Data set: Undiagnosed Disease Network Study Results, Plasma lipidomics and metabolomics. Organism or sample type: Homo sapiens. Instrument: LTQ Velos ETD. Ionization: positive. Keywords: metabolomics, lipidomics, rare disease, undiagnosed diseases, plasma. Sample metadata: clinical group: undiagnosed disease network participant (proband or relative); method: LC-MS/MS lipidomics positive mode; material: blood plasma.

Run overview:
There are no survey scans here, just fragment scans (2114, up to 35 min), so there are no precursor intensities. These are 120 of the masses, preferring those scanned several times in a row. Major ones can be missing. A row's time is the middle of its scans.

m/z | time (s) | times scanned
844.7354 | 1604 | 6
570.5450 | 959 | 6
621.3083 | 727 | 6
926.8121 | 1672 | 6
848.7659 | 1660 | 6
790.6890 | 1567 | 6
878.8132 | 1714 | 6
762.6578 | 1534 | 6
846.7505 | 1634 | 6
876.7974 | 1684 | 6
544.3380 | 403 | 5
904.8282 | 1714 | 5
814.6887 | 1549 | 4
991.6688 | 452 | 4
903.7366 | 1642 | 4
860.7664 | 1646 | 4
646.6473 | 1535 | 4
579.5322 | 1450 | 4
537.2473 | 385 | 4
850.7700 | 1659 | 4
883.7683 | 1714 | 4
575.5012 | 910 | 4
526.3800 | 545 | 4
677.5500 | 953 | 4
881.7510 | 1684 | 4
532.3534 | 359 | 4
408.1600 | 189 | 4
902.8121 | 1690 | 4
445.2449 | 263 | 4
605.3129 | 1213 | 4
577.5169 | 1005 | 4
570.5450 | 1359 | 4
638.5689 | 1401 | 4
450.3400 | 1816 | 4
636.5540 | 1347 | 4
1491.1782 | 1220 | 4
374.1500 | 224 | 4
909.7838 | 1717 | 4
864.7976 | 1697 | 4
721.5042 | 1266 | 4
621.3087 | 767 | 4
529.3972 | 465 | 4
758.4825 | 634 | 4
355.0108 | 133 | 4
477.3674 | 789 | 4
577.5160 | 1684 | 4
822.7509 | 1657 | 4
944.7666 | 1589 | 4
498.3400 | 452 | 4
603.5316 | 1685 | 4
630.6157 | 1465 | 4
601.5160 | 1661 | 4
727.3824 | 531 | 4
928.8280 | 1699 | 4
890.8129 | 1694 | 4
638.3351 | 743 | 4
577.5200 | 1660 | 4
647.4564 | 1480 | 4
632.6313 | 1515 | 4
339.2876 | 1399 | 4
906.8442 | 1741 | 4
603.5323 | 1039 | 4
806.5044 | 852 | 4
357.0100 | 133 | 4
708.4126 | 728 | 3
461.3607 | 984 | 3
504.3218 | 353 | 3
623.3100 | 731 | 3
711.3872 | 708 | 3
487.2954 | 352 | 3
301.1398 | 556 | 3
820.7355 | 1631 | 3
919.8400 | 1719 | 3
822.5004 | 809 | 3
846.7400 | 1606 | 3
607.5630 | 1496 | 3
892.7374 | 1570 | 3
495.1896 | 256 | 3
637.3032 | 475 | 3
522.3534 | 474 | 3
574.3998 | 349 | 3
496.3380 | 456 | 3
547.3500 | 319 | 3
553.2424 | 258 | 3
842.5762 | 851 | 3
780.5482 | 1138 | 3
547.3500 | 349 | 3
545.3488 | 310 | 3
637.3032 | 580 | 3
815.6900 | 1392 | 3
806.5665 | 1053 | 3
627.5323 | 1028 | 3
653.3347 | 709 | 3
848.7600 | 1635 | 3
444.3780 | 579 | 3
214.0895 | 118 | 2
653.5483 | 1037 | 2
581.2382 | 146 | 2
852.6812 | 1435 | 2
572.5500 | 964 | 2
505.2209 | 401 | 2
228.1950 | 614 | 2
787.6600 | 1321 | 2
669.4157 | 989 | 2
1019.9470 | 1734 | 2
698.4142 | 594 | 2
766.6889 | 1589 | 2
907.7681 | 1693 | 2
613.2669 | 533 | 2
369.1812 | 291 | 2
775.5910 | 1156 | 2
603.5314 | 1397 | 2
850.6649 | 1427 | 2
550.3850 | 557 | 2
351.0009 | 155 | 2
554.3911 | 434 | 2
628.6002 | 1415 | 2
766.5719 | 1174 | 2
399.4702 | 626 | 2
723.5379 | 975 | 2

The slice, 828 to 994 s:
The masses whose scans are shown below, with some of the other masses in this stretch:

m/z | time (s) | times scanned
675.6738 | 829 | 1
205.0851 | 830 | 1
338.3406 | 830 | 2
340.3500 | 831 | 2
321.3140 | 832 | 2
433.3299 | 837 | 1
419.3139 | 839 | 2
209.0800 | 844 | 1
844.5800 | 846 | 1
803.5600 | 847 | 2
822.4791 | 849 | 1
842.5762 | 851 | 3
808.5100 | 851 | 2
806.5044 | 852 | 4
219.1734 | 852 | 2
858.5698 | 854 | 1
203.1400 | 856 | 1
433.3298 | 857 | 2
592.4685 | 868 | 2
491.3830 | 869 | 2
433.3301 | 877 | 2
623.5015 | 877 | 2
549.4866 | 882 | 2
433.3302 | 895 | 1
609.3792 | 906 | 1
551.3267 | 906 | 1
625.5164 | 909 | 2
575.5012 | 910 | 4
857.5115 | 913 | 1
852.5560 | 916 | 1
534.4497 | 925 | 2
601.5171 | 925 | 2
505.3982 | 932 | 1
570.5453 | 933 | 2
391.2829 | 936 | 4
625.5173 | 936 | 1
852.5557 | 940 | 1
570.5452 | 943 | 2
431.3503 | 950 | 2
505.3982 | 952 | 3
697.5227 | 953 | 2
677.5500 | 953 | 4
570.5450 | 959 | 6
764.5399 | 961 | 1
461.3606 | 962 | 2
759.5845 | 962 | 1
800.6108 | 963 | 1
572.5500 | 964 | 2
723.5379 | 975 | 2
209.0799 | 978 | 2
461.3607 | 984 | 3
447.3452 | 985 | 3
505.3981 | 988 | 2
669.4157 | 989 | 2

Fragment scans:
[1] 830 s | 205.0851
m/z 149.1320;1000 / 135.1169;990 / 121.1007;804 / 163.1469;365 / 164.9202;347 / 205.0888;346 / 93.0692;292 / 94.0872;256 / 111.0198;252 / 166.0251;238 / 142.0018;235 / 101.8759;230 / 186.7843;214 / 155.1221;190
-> Ion formula C12H13O3+; adduct and structure open. This scan alone may not settle the call.

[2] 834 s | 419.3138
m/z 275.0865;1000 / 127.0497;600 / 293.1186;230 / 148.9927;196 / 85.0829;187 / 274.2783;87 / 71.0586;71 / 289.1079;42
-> Ion formula C26H43O4+; adduct and structure open. This scan alone may not settle the call. Much of the strong signal is not assigned to this ion.

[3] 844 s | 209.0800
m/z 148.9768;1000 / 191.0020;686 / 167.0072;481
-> Tentative composition C11H13O4+. This scan alone may not settle the call. Much of the strong signal is not assigned to this ion.

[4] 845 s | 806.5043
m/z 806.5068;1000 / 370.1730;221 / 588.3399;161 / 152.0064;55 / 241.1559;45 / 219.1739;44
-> Tentatively CC(C)Cc1cc(Cn2c(=O)n(Cc3cc(CC(C)C)c(O)c(C(C)(C)C)c3)c(=O)n(Cc3cc(CC(C)C)c(O)c(C(C)(C)C)c3)c2=O)cc(C(C)(C)C)c1O or a related isomer (C48H69N3O6, [M+Na]+). Likely class: Benzene and substituted derivatives.
Annotated peaks: 152.0064: C3H3N3NaO3+; 219.1739: C15H23O+; 241.1559: C15H22NaO+; 370.1730: C18H25N3NaO4+; 806.5068: C48H69N3NaO6+ (precursor)

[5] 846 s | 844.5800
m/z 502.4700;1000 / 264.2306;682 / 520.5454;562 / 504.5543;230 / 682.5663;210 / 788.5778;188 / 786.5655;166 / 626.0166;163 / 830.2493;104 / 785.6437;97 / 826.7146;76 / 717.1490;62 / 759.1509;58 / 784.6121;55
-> Tentative composition C49H83NO8P+. This scan alone may not settle the call.

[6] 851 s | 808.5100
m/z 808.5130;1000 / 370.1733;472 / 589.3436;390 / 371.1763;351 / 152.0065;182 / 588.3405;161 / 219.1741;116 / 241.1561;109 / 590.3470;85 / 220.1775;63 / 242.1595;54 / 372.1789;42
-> Tentative composition C48H69N3NaO6+. What was isolated is the M+2 isotope of that ion.

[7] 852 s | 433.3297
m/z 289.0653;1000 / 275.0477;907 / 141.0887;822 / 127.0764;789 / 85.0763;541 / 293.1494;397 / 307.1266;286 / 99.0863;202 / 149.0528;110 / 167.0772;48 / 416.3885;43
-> Tentative composition C27H45O4+. This scan alone may not settle the call. Much of the strong signal is not assigned to this ion.

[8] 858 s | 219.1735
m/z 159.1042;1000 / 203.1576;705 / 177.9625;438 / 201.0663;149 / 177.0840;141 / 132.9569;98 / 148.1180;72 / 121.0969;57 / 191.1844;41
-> Tentative composition C15H23O+. This scan alone may not settle the call. Much of the strong signal is not assigned to this ion.

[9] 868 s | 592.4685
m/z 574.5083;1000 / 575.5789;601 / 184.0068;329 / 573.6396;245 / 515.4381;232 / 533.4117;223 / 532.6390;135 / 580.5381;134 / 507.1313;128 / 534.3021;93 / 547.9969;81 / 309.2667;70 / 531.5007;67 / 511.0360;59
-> Ion formula C32H67NO6P+; adduct and structure open. This scan alone may not settle the call. Much of the strong signal is not assigned to this ion.

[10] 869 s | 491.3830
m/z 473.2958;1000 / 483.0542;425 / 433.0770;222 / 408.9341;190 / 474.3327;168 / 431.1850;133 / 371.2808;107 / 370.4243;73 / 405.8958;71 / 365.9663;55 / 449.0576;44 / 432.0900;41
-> Tentative composition C29H51N2O4+. This scan alone may not settle the call. Much of the strong signal is not assigned to this ion.

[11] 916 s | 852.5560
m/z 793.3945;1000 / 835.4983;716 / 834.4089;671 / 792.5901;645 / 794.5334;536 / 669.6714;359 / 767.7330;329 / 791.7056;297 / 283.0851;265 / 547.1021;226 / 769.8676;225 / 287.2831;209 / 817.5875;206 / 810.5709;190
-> Tentative composition C43H83NO13P+. This ion alone may not settle the call.

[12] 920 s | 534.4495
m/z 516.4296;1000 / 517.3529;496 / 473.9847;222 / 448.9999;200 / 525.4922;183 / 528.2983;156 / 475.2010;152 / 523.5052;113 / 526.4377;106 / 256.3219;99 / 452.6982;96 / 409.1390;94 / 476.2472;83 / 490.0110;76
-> Tentative composition C33H60NO4+. This scan alone may not settle the call. Much of the strong signal is not assigned to this ion.

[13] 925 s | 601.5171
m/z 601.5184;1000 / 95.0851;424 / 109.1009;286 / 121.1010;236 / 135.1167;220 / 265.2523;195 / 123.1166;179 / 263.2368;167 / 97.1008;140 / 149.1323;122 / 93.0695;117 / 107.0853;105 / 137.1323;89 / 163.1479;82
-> C39H69O4+; most likely C39H70O5 as [M+H-H2O]+. No structure assigned.
Annotated peaks: 93.0695: C7H9+; 95.0851: C7H11+; 97.1008: C7H13+; 107.0853: C8H11+; 109.1009: C8H13+; 121.1010: C9H13+; 123.1166: C9H15+; 135.1167: C10H15+; 137.1323: C10H17+; 149.1323: C11H17+; 163.1479: C12H19+; 263.2368: C18H31O+; 265.2523: C18H33O+; 601.5184: C39H69O4+ (precursor)

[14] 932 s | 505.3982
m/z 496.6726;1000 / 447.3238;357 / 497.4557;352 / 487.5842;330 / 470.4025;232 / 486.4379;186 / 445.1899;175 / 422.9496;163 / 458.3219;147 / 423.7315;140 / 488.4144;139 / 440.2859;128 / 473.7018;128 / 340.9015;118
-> Tentative composition C30H53N2O4+. This scan alone may not settle the call. Much of the strong signal is not assigned to this ion.

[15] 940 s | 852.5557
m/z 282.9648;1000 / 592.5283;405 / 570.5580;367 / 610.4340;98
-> Tentative composition C43H83NO13P+. This ion alone may not settle the call.

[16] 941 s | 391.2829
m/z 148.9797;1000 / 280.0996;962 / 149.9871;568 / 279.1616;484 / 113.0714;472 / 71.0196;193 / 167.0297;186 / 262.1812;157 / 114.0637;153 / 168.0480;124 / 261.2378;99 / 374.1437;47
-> Ion formula C24H39O4+; adduct and structure open. This scan alone may not settle the call. Much of the strong signal is not assigned to this ion.

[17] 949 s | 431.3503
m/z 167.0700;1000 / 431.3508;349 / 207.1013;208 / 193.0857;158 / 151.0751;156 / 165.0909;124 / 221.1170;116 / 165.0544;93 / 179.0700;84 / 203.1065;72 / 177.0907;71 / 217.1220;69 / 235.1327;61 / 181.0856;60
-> Ion formula C28H47O3+; adduct and structure open.
Annotated peaks: 151.0751: C9H11O2+; 165.0544: C9H9O3+; 165.0909: C10H13O2+; 167.0700: C9H11O3+; 177.0907: C11H13O2+; 179.0700: C10H11O3+; 181.0856: C10H13O3+; 193.0857: C11H13O3+; 203.1065: C13H15O2+; 207.1013: C12H15O3+; 217.1220: C14H17O2+; 221.1170: C13H17O3+; 235.1327: C14H19O3+ (C14H28 lost); 431.3508: C28H47O3+ (precursor)

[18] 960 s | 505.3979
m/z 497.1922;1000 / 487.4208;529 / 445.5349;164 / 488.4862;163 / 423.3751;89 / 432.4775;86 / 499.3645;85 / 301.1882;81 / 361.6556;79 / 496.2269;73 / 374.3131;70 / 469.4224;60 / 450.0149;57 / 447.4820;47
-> Tentative composition C30H53N2O4+. This scan alone may not settle the call. Much of the strong signal is not assigned to this ion.

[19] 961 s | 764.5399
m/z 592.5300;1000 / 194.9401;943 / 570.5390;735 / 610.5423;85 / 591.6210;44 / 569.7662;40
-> Tentative composition C40H79NO10P+. This scan alone may not settle the call.

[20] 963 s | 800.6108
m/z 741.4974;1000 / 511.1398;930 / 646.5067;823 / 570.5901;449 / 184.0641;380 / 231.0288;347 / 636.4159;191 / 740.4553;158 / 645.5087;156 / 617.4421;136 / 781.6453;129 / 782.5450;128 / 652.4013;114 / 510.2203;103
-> Tentative composition C45H87NO8P+. This scan alone may not settle the call. Much of the strong signal is not assigned to this ion.

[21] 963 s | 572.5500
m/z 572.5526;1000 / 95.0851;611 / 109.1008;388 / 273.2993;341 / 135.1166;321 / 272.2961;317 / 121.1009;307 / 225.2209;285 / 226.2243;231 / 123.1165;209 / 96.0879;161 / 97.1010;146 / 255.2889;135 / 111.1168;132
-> By mass alone: 135.1166 C10H15+, 123.1165 C9H15+, 121.1009 C9H13+, 111.1168 C8H15+, 109.1008 C8H13+, 97.1010 C7H13+, 95.0851 C7H11+. No confident formula. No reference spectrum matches.

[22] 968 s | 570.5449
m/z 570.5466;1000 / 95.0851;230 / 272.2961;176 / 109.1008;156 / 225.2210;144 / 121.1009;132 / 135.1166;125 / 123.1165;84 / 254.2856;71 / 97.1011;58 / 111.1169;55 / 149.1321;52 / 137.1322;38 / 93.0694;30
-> By mass alone: 149.1321 C11H17+, 137.1322 C10H17+, 135.1166 C10H15+, 123.1165 C9H15+, 121.1009 C9H13+, 111.1169 C8H15+, 109.1008 C8H13+, 97.1011 C7H13+, 95.0851 C7H11+, 93.0694 C7H9+. No confident formula. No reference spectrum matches.

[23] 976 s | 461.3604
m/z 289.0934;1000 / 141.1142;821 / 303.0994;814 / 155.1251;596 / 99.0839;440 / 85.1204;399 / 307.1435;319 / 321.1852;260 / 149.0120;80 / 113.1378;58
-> Ion formula C29H49O4+; adduct and structure open. This scan alone may not settle the call. Much of the strong signal is not assigned to this ion.

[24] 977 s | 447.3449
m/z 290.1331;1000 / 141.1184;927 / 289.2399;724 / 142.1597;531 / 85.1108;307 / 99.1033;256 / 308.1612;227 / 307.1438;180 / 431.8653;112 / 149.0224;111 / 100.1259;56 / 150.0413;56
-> Tentative composition C28H47O4+. This scan alone may not settle the call. Much of the strong signal is not assigned to this ion.

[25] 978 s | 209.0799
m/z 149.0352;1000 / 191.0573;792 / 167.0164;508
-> Tentative composition C11H13O4+. This scan alone may not settle the call. Much of the strong signal is not assigned to this ion.

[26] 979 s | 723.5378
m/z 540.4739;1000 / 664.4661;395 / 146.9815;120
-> A weak lead: SM 34:2;O2, C39H77N2O6P, [M+Na]+.
Annotated peaks: 146.9815: C2H5NaO4P+; 664.4661: C36H68NNaO6P+ (C3H9N lost)

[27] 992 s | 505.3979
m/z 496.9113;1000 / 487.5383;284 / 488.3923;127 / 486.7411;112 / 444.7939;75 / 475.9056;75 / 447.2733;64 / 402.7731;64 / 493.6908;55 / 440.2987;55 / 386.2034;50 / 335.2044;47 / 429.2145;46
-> Tentative composition C30H53N2O4+. This scan alone may not settle the call. Much of the strong signal is not assigned to this ion.

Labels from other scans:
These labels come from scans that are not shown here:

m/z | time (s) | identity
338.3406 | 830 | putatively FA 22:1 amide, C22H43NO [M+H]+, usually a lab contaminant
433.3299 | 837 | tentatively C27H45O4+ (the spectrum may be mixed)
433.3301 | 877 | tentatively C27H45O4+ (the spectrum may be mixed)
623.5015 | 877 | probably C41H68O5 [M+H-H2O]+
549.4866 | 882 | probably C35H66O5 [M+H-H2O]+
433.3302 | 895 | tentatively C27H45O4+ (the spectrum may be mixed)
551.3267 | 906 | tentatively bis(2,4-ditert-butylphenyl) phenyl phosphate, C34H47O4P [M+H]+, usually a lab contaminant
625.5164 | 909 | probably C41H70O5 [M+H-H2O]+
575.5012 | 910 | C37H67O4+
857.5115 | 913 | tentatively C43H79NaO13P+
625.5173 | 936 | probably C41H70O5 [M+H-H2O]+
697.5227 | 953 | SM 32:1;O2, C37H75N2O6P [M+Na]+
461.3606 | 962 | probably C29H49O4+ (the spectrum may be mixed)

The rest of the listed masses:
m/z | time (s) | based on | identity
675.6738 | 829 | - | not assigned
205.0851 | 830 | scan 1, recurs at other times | probably C12H13O3+ (perhaps background, or a peak's tail)
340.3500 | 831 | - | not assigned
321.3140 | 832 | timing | probably [M+H-NH3]+ of the molecule that gives 338.3406 (putatively FA 22:1 amide), usually a lab contaminant
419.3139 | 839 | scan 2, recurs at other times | probably C26H43O4+ (the spectrum may be mixed) (perhaps background, or a peak's tail)
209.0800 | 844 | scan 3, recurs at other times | tentatively C11H13O4+ (the spectrum may be mixed) (perhaps background, or a peak's tail)
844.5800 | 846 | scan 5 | tentatively C49H83NO8P+
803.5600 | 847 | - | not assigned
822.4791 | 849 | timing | probably [M+K]+ of the molecule that gives 806.5044 (C48H69N3O6), usually a lab contaminant
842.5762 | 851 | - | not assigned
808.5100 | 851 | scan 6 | perhaps an isotope peak of C48H69N3NaO6+
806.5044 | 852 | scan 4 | tentatively CC(C)Cc1cc(Cn2c(=O)n(Cc3cc(CC(C)C)c(O)c(C(C)(C)C)c3)c(=O)n(Cc3cc(CC(C)C)c(O)c(C(C)(C)C)c3)c2=O)cc(C(C)(C)C)c1O or an isomer, C48H69N3O6 [M+Na]+, usually a lab contaminant
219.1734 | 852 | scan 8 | tentatively C15H23O+ (the spectrum may be mixed)
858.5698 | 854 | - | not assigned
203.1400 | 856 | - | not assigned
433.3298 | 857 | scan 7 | tentatively C27H45O4+ (the spectrum may be mixed)
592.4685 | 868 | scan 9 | probably C32H67NO6P+ (the spectrum may be mixed)
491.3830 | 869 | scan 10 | tentatively C29H51N2O4+ (the spectrum may be mixed)
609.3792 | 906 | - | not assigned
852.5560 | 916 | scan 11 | tentatively C43H83NO13P+
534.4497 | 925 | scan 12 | tentatively C33H60NO4+ (the spectrum may be mixed)
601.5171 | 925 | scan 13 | probably C39H70O5 [M+H-H2O]+
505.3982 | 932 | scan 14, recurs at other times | tentatively C30H53N2O4+ (the spectrum may be mixed) (perhaps background, or a peak's tail)
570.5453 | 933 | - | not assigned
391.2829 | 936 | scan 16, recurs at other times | probably C24H39O4+ (the spectrum may be mixed) (perhaps background, or a peak's tail)
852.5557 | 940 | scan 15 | tentatively C43H83NO13P+
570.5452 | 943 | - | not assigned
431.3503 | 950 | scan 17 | C28H47O3+
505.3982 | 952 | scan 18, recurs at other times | tentatively C30H53N2O4+ (the spectrum may be mixed) (perhaps background, or a peak's tail)
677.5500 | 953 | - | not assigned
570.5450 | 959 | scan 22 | not assigned
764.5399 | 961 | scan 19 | tentatively C40H79NO10P+
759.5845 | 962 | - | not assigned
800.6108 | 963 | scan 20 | tentatively C45H87NO8P+ (the spectrum may be mixed)
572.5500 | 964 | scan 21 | not assigned
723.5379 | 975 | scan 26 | tentatively SM 34:2;O2, C39H77N2O6P [M+Na]+
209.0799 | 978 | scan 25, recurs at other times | tentatively C11H13O4+ (the spectrum may be mixed) (perhaps background, or a peak's tail)
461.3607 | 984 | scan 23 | probably C29H49O4+ (the spectrum may be mixed)
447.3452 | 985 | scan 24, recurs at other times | tentatively C28H47O4+ (the spectrum may be mixed) (perhaps background, or a peak's tail)
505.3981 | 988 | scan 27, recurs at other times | tentatively C30H53N2O4+ (the spectrum may be mixed) (perhaps background, or a peak's tail)
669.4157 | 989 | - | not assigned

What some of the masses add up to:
- At 830 s, 2 masses probably come from one molecule, putatively FA 22:1 amide (C22H43NO), usually a lab contaminant: 338.3406 [M+H]+ and 321.3140 [M+H-NH3]+.
- At 852 s, 2 masses probably come from one molecule, tentatively CC(C)Cc1cc(Cn2c(=O)n(Cc3cc(CC(C)C)c(O)c(C(C)(C)C)c3)c(=O)n(Cc3cc(CC(C)C)c(O)c(C(C)(C)C)c3)c2=O)cc(C(C)(C)C)c1O or an isomer (C48H69N3O6), usually a lab contaminant: 806.5044 [M+Na]+ and 822.4791 [M+K]+.